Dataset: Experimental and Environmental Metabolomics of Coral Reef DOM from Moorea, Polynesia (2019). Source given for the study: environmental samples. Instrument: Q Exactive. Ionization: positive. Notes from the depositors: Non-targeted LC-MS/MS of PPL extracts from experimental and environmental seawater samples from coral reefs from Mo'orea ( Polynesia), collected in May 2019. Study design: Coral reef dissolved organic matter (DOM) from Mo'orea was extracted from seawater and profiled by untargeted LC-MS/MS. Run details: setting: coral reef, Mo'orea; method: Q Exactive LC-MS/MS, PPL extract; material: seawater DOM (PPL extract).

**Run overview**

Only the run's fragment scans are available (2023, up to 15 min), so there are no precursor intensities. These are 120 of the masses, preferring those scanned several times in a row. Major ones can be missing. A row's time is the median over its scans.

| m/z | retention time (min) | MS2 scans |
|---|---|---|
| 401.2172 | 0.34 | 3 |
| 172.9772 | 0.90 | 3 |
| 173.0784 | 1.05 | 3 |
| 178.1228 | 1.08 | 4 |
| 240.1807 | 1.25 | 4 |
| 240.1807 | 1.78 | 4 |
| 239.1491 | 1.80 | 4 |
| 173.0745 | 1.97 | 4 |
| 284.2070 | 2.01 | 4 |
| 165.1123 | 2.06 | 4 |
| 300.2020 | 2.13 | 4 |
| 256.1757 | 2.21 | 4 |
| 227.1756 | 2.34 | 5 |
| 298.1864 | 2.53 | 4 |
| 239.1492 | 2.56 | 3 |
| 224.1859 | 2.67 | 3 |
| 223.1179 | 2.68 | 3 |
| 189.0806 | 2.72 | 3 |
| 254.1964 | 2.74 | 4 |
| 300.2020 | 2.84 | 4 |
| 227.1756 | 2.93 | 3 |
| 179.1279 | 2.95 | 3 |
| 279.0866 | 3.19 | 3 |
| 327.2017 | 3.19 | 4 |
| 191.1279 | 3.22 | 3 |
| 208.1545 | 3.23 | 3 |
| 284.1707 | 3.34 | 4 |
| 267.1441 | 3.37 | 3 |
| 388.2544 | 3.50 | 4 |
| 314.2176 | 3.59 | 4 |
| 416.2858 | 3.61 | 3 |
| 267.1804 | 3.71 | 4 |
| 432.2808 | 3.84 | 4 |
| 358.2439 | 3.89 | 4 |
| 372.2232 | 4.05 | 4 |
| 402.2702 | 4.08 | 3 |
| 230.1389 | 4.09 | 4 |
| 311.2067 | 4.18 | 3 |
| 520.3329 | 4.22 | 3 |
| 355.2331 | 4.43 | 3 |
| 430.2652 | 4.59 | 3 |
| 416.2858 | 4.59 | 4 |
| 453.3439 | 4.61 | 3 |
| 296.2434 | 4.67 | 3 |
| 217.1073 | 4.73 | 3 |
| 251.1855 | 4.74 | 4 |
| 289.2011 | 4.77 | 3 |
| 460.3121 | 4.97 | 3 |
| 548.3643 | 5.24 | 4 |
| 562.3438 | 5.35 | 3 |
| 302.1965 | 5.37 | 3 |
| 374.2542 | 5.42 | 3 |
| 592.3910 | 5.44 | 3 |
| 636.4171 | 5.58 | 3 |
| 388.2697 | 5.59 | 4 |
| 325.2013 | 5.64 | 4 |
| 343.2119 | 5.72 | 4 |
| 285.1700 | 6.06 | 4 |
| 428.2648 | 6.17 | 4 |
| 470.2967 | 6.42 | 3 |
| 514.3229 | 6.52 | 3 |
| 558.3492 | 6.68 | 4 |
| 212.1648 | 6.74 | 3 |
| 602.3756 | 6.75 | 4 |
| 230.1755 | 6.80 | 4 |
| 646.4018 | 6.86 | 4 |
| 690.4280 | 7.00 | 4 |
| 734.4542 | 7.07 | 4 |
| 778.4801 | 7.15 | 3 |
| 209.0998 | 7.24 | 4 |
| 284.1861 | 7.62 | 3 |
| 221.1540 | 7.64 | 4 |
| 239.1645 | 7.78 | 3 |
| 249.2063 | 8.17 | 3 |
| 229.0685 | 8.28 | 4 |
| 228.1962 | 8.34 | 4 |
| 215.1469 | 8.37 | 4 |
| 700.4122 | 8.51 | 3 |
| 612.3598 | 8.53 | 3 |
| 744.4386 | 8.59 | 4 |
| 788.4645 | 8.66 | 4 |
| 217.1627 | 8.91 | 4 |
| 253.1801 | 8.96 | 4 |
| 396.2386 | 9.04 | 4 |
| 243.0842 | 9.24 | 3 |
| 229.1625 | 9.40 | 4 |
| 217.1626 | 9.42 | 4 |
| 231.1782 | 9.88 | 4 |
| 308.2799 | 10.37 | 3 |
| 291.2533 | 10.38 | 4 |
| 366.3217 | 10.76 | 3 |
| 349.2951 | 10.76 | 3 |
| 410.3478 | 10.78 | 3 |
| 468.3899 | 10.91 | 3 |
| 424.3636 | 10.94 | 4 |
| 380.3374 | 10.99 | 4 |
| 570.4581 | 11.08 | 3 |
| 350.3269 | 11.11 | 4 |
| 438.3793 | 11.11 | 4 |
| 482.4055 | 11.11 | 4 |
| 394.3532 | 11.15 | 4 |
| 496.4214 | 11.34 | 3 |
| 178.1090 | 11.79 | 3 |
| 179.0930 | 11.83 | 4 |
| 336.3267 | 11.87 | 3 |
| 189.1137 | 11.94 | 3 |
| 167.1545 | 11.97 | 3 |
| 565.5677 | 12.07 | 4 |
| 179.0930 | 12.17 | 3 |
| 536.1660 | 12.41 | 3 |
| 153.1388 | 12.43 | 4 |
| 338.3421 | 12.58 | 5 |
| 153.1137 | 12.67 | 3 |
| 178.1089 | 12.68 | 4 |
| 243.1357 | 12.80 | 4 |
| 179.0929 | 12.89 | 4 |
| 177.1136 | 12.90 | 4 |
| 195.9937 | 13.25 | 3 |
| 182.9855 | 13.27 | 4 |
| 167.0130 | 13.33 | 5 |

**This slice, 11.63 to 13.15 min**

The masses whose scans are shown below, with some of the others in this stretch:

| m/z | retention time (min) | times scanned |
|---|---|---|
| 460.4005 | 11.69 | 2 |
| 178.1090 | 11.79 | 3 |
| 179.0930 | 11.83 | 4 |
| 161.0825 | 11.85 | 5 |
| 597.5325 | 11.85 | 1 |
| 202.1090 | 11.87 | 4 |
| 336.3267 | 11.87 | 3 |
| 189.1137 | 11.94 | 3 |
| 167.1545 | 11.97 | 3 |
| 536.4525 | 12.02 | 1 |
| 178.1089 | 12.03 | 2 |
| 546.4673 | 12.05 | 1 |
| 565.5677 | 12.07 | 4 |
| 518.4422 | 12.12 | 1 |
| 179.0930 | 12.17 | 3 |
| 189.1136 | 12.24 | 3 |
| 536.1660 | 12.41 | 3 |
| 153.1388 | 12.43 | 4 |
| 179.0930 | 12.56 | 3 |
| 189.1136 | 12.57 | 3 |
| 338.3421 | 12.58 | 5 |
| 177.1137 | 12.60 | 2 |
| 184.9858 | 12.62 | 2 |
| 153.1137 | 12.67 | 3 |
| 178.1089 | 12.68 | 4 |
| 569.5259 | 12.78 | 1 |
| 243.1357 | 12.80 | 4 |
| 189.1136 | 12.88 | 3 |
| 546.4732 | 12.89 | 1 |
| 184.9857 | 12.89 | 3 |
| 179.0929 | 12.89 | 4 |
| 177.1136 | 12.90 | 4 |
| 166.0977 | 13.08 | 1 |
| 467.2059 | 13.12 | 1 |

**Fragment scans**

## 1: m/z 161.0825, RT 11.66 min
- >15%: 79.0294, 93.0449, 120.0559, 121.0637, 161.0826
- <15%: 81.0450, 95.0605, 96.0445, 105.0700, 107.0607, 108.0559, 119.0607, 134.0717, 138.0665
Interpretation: Composition C8H9N4+; not identified further. (p = 1.00).
Peak formulas, by exact mass:
  m/z 79.0294 C4H3N2+ (loss of C4H6N2)
  m/z 93.0449 C5H5N2+ (loss of C3H4N2)
  m/z 120.0559 C6H6N3+ (loss of C2H3N)
  m/z 121.0637 C6H7N3+•
  m/z 134.0717 C7H8N3+ (loss of HCN)
  m/z 161.0826 C8H9N4+ precursor

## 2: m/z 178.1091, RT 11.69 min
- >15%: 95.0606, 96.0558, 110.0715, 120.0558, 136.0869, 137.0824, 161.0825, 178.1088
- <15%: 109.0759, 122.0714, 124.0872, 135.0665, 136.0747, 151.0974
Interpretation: Composition C8H12N5+; not identified further. (p = 1.00).
Peak formulas, by exact mass:
  m/z 95.0606 C5H7N2+ (loss of C3H5N3)
  m/z 96.0558 C4H6N3+ (loss of C4H6N2)
  m/z 109.0759 C6H9N2+ (loss of C2H3N3)
  m/z 110.0715 C5H8N3+ (loss of C3H4N2)
  m/z 120.0558 C6H6N3+ (loss of C2H6N2)
  m/z 122.0714 C6H8N3+ (loss of C2H4N2)
  m/z 124.0872 C6H10N3+ (loss of C2H2N2)
  m/z 135.0665 C6H7N4+ (loss of C2H5N)
  m/z 136.0869 C7H10N3+ (loss of CH2N2)
  m/z 137.0824 C6H9N4+ (loss of C2H3N)
  m/z 151.0974 C7H11N4+ (loss of HCN)
  m/z 161.0825 C8H9N4+ (loss of NH3)
  m/z 178.1088 C8H12N5+ precursor

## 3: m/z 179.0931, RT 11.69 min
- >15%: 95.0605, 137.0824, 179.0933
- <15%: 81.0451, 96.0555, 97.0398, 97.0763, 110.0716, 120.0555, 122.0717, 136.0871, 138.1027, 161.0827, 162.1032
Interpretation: Composition C8H11N4O+; not identified further. (p = 1.00).
Peak formulas, by exact mass:
  m/z 81.0451 C4H5N2+ (loss of C4H6N2O)
  m/z 95.0605 C5H7N2+ (loss of C3H4N2O)
  m/z 96.0555 C4H6N3+ (loss of C4H5NO)
  m/z 97.0398 C4H5N2O+ (loss of C4H6N2)
  m/z 97.0763 C5H9N2+ (loss of C3H2N2O)
  m/z 110.0716 C5H8N3+ (loss of C3H3NO)
  m/z 120.0555 C6H6N3+ (loss of C2H5NO)
  m/z 122.0717 C6H8N3+ (loss of C2H3NO)
  m/z 136.0871 C7H10N3+ (loss of HNCO)
  m/z 137.0824 C6H9N4+ (loss of C2H2O)
  m/z 161.0827 C8H9N4+ (loss of H2O)
  m/z 179.0933 C8H11N4O+ precursor

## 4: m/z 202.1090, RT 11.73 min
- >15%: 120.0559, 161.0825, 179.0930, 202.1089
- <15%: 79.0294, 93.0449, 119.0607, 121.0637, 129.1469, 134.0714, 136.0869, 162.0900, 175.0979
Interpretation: Composition C10H12N5+; not identified further. (p = 0.99).
Peak formulas, by exact mass:
  m/z 79.0294 C4H3N2+ (loss of C6H9N3)
  m/z 93.0449 C5H5N2+ (loss of C5H7N3)
  m/z 120.0559 C6H6N3+ (loss of C4H6N2)
  m/z 134.0714 C7H8N3+ (loss of C3H4N2)
  m/z 161.0825 C8H9N4+ (loss of C2H3N)
  m/z 175.0979 C9H11N4+ (loss of HCN)
  m/z 202.1089 C10H12N5+ precursor

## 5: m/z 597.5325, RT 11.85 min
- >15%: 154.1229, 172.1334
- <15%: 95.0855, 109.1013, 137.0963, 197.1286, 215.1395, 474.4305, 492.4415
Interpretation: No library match. Candidate ion formulas, none certain: C34H69N4O4+, score 0.16. By mass alone: 172.1334 C9H18NO2+, 154.1229 C9H16NO+, 109.1013 C8H13+.

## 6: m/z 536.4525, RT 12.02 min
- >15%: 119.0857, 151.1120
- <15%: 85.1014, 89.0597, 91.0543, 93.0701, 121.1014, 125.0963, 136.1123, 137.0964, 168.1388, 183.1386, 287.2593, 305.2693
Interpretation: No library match. Candidate ion formulas, none certain: C29H62NO7+, score 0.63. The first would be C29H58O7 as [M+NH4]+. If C29H62NO7+: assigned product ions: 287.2593 C17H35O3+, 168.1388 C10H18NO+, 151.1120 C10H15O+, 137.0964 C9H13O+, 125.0963 C8H13O+, 119.0857 C9H11+, 93.0701 C7H9+, 91.0543 C7H7+, 85.1014 C6H13+.

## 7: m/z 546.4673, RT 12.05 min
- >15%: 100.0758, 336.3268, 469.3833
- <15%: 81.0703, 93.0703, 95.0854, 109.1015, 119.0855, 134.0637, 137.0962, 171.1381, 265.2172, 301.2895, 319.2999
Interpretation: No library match. Candidate ion formulas, none certain: C38H60NO+, score 0.79. If C38H60NO+: fragment formulas: 469.3833 C35H49+, 336.3268 C22H42NO+, 319.2999 C22H39O+, 119.0855 C9H11+, 100.0758 C5H10NO+, 95.0854 C7H11+.

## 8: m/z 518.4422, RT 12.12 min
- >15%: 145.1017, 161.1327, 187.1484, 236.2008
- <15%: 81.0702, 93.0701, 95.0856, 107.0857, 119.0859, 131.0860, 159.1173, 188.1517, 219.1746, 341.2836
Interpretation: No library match. Candidate ion formulas, none certain: C29H60NO6+, score 0.80. The first would be C29H56O6 as [M+NH4]+. If C29H60NO6+: assigned product ions: 236.2008 C15H26NO+, 219.1746 C15H23O+, 187.1484 C14H19+, 161.1327 C12H17+, 159.1173 C12H15+, 145.1017 C11H13+, 131.0860 C10H11+, 119.0859 C9H11+, 107.0857 C8H11+, 95.0856 C7H11+, 93.0701 C7H9+, 81.0702 C6H9+.

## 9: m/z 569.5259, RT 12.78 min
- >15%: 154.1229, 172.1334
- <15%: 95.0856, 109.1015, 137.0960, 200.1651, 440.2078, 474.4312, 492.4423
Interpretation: Tentative composition C34H69N2O4+. (p = 0.63).
Peak formulas, by exact mass:
  m/z 109.1015 C8H13+
  m/z 154.1229 C9H16NO+
  m/z 172.1334 C9H18NO2+
  m/z 474.4312 C31H56NO2+
  m/z 492.4423 C31H58NO3+

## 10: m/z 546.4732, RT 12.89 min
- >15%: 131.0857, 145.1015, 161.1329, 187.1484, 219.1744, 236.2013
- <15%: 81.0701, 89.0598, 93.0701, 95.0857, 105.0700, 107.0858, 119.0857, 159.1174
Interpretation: Level 4: C31H60O6 | [M+NH4]+.
Peak formulas, by exact mass:
  m/z 81.0701 C6H9+
  m/z 93.0701 C7H9+
  m/z 95.0857 C7H11+
  m/z 105.0700 C8H9+
  m/z 107.0858 C8H11+
  m/z 119.0857 C9H11+
  m/z 131.0857 C10H11+
  m/z 145.1015 C11H13+
  m/z 159.1174 C12H15+
  m/z 161.1329 C12H17+
  m/z 187.1484 C14H19+
  m/z 219.1744 C15H23O+
  m/z 236.2013 C15H26NO+

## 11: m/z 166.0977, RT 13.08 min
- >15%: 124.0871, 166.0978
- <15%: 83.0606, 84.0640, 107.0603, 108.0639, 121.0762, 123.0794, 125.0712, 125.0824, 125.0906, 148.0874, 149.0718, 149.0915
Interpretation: Likely formula C8H11N3O ([M+H]+, ion C8H12N3O+). (p = 0.98).
Candidates for C8H11N3O [M+H]+, with the chance of each:
  5% N-(4,6-dimethylpyrimidin-2-yl)acetamide, CC(=O)Nc1nc(C)cc(C)n1
  5% N-(2,5-dimethylpyrimidin-4-yl)acetamide, CC(=O)Nc1nc(C)ncc1C (in silico)
  90% something else
Peak formulas, by exact mass:
  m/z 83.0606 C4H7N2+ (loss of C4H5NO)
  m/z 124.0871 C6H10N3+ (loss of C2H2O)
  m/z 125.0712 C6H9N2O+ (loss of C2H3N)
  m/z 149.0718 C8H9N2O+ (loss of NH3)
  m/z 166.0978 C8H12N3O+ precursor

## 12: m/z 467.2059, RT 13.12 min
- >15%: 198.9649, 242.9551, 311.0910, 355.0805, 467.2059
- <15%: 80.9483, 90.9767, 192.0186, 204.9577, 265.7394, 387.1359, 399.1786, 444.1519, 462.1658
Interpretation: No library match. Candidate ion formulas, none certain: C21H32N4O6P+, score 0.11.

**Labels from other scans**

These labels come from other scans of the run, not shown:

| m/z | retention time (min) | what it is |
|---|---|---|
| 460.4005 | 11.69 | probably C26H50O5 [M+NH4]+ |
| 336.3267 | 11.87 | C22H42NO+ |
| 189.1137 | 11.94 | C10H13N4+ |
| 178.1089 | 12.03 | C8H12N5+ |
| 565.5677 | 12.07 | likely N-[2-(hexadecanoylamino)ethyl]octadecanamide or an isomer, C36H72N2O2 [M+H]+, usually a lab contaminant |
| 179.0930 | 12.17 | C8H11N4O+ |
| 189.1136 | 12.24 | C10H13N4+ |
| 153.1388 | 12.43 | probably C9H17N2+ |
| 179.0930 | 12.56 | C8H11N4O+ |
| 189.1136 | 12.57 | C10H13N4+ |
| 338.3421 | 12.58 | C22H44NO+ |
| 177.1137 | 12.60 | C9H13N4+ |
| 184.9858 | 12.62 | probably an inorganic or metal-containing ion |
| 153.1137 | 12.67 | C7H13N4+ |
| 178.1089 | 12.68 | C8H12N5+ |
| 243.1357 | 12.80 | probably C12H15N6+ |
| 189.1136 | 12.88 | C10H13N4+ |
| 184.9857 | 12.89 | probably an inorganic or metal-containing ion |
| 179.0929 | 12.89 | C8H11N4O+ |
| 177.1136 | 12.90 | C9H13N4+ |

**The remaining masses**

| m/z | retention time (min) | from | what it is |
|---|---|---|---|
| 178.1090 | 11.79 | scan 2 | C8H12N5+ |
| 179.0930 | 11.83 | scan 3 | C8H11N4O+ |
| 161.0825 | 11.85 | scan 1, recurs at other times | C8H9N4+ (perhaps background, or a peak's tail) |
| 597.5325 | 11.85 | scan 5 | unassigned |
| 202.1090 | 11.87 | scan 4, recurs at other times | C10H12N5+ (perhaps background, or a peak's tail) |
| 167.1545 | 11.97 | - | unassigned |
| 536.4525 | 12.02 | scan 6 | unassigned |
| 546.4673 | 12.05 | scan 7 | unassigned |
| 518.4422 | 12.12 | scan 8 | unassigned |
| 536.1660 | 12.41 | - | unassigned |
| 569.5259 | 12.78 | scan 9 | tentatively C34H69N2O4+ |
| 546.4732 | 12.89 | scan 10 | probably C31H60O6 [M+NH4]+ |
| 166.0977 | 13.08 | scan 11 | probably C8H11N3O [M+H]+ |
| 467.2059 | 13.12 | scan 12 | unassigned |